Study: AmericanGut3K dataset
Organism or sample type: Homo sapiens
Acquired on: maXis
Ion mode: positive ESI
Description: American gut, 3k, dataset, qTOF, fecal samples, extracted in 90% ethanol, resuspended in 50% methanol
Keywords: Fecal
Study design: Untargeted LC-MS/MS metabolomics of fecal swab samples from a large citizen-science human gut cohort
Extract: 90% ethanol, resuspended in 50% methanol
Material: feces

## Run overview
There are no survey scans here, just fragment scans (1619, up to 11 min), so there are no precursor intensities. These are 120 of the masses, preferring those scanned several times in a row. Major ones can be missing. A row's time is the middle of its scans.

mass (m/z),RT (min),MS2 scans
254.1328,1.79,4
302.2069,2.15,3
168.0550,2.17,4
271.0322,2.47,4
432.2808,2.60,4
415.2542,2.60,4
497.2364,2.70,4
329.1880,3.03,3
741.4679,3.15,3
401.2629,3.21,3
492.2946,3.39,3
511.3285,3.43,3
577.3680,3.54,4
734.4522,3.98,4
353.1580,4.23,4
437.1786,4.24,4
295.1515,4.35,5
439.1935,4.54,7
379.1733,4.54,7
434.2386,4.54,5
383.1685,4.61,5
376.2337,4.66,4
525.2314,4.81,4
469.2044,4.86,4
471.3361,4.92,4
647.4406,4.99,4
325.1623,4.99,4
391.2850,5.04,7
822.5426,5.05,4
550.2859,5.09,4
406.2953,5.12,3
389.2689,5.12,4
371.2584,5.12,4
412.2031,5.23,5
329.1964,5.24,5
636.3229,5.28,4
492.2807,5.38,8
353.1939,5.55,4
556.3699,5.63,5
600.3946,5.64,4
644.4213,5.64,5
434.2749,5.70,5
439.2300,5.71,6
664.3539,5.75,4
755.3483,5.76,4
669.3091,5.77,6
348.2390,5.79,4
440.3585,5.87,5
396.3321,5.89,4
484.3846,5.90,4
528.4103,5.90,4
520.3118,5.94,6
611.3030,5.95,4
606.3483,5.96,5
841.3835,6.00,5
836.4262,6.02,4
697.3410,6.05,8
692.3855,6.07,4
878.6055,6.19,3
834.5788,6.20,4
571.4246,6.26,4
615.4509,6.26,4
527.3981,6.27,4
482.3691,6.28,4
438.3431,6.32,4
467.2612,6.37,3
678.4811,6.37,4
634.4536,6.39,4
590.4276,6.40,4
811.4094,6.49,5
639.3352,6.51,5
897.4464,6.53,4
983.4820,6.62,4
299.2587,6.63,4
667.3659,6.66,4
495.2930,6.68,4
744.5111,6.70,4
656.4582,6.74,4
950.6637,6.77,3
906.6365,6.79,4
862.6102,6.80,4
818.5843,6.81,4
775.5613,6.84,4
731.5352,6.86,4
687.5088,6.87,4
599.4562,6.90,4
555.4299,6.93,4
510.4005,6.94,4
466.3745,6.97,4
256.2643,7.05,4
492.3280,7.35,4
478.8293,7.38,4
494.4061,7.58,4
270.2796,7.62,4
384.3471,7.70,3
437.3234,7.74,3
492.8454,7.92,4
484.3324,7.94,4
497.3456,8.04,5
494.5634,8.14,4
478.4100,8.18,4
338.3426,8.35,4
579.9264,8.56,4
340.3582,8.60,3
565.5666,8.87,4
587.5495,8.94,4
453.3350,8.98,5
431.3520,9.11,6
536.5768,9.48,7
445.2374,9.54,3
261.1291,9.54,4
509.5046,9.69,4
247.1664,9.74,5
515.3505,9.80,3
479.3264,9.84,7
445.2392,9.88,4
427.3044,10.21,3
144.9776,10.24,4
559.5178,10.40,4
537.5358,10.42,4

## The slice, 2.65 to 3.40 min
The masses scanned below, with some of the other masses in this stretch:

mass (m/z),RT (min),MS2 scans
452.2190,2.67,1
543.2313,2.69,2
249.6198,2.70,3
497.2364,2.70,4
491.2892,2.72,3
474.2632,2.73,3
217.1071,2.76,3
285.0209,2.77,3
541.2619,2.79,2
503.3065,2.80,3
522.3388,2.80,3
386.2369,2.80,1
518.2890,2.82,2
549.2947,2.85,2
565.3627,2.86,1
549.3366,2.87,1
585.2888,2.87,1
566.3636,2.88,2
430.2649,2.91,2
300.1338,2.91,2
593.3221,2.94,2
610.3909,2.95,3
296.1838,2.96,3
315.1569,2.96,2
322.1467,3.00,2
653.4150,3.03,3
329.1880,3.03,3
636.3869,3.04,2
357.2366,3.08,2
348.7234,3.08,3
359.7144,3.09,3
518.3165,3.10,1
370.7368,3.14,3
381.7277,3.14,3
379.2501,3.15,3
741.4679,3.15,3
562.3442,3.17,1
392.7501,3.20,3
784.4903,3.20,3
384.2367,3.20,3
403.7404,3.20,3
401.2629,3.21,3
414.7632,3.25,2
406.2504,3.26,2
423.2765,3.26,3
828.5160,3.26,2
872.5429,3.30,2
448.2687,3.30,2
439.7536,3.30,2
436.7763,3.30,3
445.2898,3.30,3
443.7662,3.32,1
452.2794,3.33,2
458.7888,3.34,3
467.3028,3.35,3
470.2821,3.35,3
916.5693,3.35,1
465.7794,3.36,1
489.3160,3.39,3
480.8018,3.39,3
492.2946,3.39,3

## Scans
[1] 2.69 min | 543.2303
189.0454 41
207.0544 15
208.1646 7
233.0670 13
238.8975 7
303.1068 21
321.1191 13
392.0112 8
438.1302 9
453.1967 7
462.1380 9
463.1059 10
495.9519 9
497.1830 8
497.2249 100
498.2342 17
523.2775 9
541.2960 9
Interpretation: Tentative composition C26H36N2NaO9+.
Fragment ions:
  m/z 207.0544 C13H7N2O+
  m/z 233.0670 C13H10N2NaO+
  m/z 303.1068 C13H19O8+
  m/z 453.1967 C23H30N2NaO6+ (C3H6O3 lost)
  m/z 497.2249 C25H34N2NaO7+ (CH2O2 lost)
  m/z 498.2342 C25H35N2NaO7+•

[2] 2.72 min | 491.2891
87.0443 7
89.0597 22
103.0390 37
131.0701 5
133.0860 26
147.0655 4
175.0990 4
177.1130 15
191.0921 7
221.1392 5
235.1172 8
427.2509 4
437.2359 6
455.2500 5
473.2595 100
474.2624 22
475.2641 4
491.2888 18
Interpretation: Tentative composition C28H44O5P+. The call may need more than this one scan.

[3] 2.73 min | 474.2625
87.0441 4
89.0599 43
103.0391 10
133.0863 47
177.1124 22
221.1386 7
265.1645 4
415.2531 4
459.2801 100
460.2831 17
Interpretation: Fragments with one fitting formula: 103.0391 C4H7O3+, 89.0599 C4H9O2+. Often a marker: 89.0599 (polyethylene glycol unit); isomers are possible.

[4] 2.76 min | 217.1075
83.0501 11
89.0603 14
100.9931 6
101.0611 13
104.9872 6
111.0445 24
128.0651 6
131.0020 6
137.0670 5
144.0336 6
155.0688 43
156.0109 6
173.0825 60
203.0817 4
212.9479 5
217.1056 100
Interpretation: The ion is C10H17O5+. This scan alone may not settle the call.

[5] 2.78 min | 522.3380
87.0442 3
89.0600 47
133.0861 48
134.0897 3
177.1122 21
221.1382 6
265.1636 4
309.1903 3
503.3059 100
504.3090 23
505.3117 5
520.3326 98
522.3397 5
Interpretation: Fragments with one fitting formula: 89.0600 C4H9O2+. Often a marker: 89.0600 (polyethylene glycol unit); isomers are possible.

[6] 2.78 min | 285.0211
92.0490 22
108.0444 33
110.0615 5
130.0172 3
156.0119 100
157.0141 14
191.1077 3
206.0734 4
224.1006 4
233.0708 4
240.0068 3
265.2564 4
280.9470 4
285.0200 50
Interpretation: [M+H]+ of C10H9ClN4O2S; probably Sulfachloropyridazine, Nc1ccc(S(=O)(=O)Nc2ccc(Cl)nn2)cc1 or a near isomer. This scan alone may not settle the call.
Fragment ions:
  m/z 92.0490 C6H6N+
  m/z 108.0444 C6H6NO+
  m/z 156.0119 C6H6NO2S+
  m/z 285.0200 precursor

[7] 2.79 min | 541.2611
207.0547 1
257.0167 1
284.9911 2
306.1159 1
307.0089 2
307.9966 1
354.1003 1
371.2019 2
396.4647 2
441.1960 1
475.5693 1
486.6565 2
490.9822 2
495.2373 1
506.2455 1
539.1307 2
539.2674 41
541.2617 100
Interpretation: Tentative composition C22H46KO12+. This ion alone may not settle the call.

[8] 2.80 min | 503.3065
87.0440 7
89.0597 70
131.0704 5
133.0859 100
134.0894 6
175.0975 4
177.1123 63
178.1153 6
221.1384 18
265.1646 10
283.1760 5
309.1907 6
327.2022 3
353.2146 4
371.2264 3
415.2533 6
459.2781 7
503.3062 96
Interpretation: C22H46O12, seen as [M+H]+. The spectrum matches undecaethylene glycol, OCCOCCOCCOCCOCCOCCOCCOCCOCCOCCOCCO (MSI level 2).
Fragment ions:
  m/z 87.0440 C4H7O2+
  m/z 89.0597 C4H9O2+
  m/z 131.0704 C6H11O3+
  m/z 177.1123 C8H17O4+
  m/z 221.1384 C10H21O5+
  m/z 265.1646 C12H25O6+
  m/z 283.1760 C12H27O7+
  m/z 327.2022 C14H31O8+
  m/z 503.3062 precursor

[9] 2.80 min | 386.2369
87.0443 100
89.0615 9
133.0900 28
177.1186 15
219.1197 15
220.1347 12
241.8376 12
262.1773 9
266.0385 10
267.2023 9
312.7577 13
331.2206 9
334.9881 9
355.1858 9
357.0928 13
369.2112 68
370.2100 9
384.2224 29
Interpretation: Likely formula C16H32O9 ([M+NH4]+, ion C16H36NO9+). This scan alone may not settle the call.
Fragment ions:
  m/z 87.0443 C4H7O2+
  m/z 369.2112 C16H33O9+ (NH3 lost)

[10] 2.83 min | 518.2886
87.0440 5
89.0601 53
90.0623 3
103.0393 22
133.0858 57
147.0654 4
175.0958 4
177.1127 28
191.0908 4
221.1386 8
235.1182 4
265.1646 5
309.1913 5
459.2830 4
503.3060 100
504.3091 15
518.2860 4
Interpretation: Fragments with one fitting formula: 103.0393 C4H7O3+, 89.0601 C4H9O2+. Often a marker: 89.0601 (polyethylene glycol unit); isomers are possible.

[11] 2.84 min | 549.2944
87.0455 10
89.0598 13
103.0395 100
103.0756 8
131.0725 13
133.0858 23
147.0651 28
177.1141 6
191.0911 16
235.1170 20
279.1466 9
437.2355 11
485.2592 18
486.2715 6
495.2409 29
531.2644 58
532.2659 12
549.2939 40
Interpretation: Fragments with one fitting formula: 103.0756 C5H11O2+, 103.0395 C4H7O3+, 89.0598 C4H9O2+.

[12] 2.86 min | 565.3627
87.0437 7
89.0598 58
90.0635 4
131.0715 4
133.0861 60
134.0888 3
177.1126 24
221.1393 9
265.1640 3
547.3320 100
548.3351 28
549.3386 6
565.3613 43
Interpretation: Fragments with one fitting formula: 89.0598 C4H9O2+, 87.0437 C4H7O2+. Often a marker: 89.0598 (polyethylene glycol unit); isomers are possible.

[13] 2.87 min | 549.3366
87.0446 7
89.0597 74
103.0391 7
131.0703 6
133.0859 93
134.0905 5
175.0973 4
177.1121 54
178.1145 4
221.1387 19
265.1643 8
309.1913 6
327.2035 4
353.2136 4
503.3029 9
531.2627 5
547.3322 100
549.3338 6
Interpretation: Fragments with one fitting formula: 131.0703 C6H11O3+, 103.0391 C4H7O3+, 89.0597 C4H9O2+, 87.0446 C4H7O2+. Often a marker: 89.0597 (polyethylene glycol unit); isomers are possible.

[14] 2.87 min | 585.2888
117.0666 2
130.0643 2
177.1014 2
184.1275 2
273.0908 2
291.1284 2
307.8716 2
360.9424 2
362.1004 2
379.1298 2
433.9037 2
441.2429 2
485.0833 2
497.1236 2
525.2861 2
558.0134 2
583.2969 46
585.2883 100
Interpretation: Tentative composition C24H50KO13+. This scan alone may not settle the call.

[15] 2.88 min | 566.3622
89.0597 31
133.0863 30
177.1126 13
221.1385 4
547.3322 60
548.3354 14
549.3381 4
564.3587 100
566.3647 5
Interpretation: Fragments with one fitting formula: 89.0597 C4H9O2+. Often a marker: 89.0597 (polyethylene glycol unit); isomers are possible.

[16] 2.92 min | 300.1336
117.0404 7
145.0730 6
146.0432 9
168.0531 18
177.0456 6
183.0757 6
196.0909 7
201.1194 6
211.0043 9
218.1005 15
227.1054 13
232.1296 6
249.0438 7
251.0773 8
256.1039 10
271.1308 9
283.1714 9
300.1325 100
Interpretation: Tentative composition C16H18N3O3+. This scan alone may not settle the call.

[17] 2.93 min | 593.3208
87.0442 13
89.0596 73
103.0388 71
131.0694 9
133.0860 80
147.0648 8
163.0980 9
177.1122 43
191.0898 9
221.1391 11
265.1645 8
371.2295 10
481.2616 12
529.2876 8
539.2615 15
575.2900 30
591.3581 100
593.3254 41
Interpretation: Fragments with one fitting formula: 103.0388 C4H7O3+, 89.0596 C4H9O2+, 87.0442 C4H7O2+. Often a marker: 89.0596 (polyethylene glycol unit); isomers are possible.

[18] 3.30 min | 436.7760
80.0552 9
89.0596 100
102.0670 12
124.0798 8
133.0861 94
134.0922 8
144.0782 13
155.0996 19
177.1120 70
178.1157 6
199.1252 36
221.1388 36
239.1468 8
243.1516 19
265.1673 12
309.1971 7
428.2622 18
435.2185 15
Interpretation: Fragments with one fitting formula: 89.0596 C4H9O2+. Often a marker: 89.0596 (polyethylene glycol unit); isomers are possible.

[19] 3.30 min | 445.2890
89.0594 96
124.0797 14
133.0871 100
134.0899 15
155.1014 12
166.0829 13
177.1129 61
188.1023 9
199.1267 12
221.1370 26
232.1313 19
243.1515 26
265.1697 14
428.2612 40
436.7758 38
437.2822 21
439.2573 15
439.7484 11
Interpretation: Mass differences fit NH3 to 428.2612. Fragments with one fitting formula: 89.0594 C4H9O2+. Often a marker: 89.0594 (polyethylene glycol unit); isomers are possible.

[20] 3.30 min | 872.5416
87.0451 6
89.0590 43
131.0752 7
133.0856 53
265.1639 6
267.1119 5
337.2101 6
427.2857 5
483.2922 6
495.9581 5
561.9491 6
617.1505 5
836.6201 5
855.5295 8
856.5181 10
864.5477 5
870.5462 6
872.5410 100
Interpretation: Likely OCCOCCOCCOCCOCCOCCOCCOCCOCCOCCOCCOCCOCCOCCOCCOCCOCCOCCOCCO (C38H78O20, [M+NH4]+). Class: Organooxygen compounds.
Possible structures for C38H78O20 [M+NH4]+ (probability):
  OCCOCCOCCOCCOCCOCCOCCOCCOCCOCCOCCOCCOCCOCCOCCOCCOCCOCCOCCO (0.73)
  none of these (0.27)
Fragment ions:
  m/z 89.0590 C4H9O2+
  m/z 265.1639 C12H25O6+
  m/z 872.5410 precursor

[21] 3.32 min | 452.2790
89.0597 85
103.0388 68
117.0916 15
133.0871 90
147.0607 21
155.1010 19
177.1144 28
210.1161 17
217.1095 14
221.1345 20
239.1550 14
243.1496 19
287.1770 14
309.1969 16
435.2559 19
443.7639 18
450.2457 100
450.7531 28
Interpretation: Fragments with one fitting formula: 117.0916 C6H13O2+, 103.0388 C4H7O3+, 89.0597 C4H9O2+. Often a marker: 89.0597 (polyethylene glycol unit); isomers are possible.

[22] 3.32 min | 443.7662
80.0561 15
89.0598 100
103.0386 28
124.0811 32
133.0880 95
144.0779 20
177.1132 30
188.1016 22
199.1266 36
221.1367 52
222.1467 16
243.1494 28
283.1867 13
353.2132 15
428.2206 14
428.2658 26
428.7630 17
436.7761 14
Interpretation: Fragments with one fitting formula: 103.0386 C4H7O3+, 89.0598 C4H9O2+. Often a marker: 89.0598 (polyethylene glycol unit); isomers are possible.

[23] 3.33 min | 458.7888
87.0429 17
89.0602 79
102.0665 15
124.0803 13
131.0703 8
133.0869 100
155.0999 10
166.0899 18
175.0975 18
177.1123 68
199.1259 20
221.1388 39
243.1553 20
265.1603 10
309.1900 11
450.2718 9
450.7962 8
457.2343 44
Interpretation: Fragments with one fitting formula: 131.0703 C6H11O3+, 89.0602 C4H9O2+, 87.0429 C4H7O2+. Often a marker: 89.0602 (polyethylene glycol unit); isomers are possible.

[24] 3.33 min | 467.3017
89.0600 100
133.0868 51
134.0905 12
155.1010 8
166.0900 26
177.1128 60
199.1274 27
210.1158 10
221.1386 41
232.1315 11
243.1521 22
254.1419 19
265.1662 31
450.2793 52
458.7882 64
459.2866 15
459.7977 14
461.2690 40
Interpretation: Tentative composition C26H43O7+. This scan alone may not settle the call.

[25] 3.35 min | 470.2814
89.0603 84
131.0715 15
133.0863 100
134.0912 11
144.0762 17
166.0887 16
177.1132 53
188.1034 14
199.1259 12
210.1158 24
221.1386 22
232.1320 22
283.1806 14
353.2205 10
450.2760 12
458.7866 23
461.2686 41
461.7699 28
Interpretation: Mass differences fit HF to 450.2760. Fragments with one fitting formula: 89.0603 C4H9O2+. Often a marker: 89.0603 (polyethylene glycol unit); isomers are possible.

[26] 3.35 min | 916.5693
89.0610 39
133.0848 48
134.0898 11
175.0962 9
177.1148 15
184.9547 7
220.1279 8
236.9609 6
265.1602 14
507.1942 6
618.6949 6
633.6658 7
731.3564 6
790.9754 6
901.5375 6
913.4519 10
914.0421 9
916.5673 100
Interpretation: Tentative composition C40H86NO21+.

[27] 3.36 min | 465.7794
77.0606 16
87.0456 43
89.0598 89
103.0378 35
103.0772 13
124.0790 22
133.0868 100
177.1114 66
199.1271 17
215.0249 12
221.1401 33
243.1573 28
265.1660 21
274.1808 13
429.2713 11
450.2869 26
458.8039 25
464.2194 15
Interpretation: Fragments with one fitting formula: 103.0378 C4H7O3+, 89.0598 C4H9O2+, 77.0606 C3H9O2+. Often a marker: 89.0598 (polyethylene glycol unit); isomers are possible.

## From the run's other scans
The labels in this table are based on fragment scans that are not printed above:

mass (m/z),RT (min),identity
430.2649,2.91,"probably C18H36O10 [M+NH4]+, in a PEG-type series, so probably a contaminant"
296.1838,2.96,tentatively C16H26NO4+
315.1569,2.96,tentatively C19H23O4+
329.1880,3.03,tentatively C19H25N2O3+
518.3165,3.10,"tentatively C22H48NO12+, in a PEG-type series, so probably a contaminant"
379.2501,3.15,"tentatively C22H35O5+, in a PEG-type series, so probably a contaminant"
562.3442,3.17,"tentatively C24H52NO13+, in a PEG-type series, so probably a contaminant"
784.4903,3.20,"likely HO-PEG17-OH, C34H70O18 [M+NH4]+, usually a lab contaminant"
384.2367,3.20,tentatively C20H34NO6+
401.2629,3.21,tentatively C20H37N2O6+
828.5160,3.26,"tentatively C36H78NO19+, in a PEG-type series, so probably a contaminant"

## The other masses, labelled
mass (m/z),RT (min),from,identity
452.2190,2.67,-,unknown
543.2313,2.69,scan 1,tentatively C26H36N2NaO9+
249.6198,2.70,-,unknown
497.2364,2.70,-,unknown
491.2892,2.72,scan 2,tentatively C28H44O5P+
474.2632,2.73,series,"likely an ethoxylated polymer, in a series with steps of C2H4O"
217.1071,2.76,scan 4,probably C10H17O5+
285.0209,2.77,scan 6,"likely Sulfachloropyridazine or an isomer, C10H9ClN4O2S [M+H]+, often an added standard"
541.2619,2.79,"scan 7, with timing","probably [M+K]+ of the molecule that gives 503.3065 (putatively undecaethylene glycol), usually a lab contaminant"
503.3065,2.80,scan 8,"putatively undecaethylene glycol, C22H46O12 [M+H]+, usually a lab contaminant"
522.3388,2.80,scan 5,unknown
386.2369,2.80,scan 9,"probably C16H32O9 [M+NH4]+, in a PEG-type series, so probably a contaminant"
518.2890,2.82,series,"likely an ethoxylated polymer, in a series with steps of C2H4O"
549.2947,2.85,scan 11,unknown
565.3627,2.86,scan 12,unknown
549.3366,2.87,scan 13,unknown
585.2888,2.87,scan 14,tentatively C24H50KO13+
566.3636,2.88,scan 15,unknown
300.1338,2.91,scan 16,tentatively C16H18N3O3+
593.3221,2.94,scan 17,unknown
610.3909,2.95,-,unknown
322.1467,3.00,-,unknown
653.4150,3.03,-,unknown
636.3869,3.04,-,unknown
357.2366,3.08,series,"likely an ethoxylated polymer, in a series with steps of C2H4O"
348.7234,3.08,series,"likely an ethoxylated polymer, in a series with steps of C2H4O"
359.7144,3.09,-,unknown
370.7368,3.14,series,"likely an ethoxylated polymer, in a series with steps of C2H4O"
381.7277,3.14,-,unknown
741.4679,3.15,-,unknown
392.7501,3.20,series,"likely an ethoxylated polymer, in a series with steps of C2H4O"
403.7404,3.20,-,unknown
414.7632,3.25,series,"likely an ethoxylated polymer, in a series with steps of C2H4O"
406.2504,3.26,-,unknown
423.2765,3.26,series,"likely an ethoxylated polymer, in a series with steps of C2H4O"
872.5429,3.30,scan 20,"likely OCCOCCOCCOCCOCCOCCOCCOCCOCCOCCOCCOCCOCCOCCOCCOCCOCCOCCOCCO, C38H78O20 [M+NH4]+, usually a lab contaminant"
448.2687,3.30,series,"likely an ethoxylated polymer, in a series with steps of C2H4O"
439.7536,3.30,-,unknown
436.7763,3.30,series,"likely an ethoxylated polymer, in a series with steps of C2H4O"
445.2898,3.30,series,"likely an ethoxylated polymer, in a series with steps of C2H4O"
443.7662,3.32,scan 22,unknown
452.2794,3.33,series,"likely an ethoxylated polymer, in a series with steps of C2H4O"
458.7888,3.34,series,"likely an ethoxylated polymer, in a series with steps of C2H4O"
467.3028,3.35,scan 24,"tentatively C26H43O7+, in a PEG-type series, so probably a contaminant"
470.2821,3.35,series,"likely an ethoxylated polymer, in a series with steps of C2H4O"
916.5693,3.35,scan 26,"tentatively C40H86NO21+, in a PEG-type series, so probably a contaminant"
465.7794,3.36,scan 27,unknown
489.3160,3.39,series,"likely an ethoxylated polymer, in a series with steps of C2H4O"
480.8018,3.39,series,"likely an ethoxylated polymer, in a series with steps of C2H4O"
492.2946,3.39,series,"likely an ethoxylated polymer, in a series with steps of C2H4O"

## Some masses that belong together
- At 2.80 min, 2 masses probably come from one molecule, putatively undecaethylene glycol (C22H46O12), usually a lab contaminant: 503.3065 [M+H]+ and 541.2619 [M+K]+.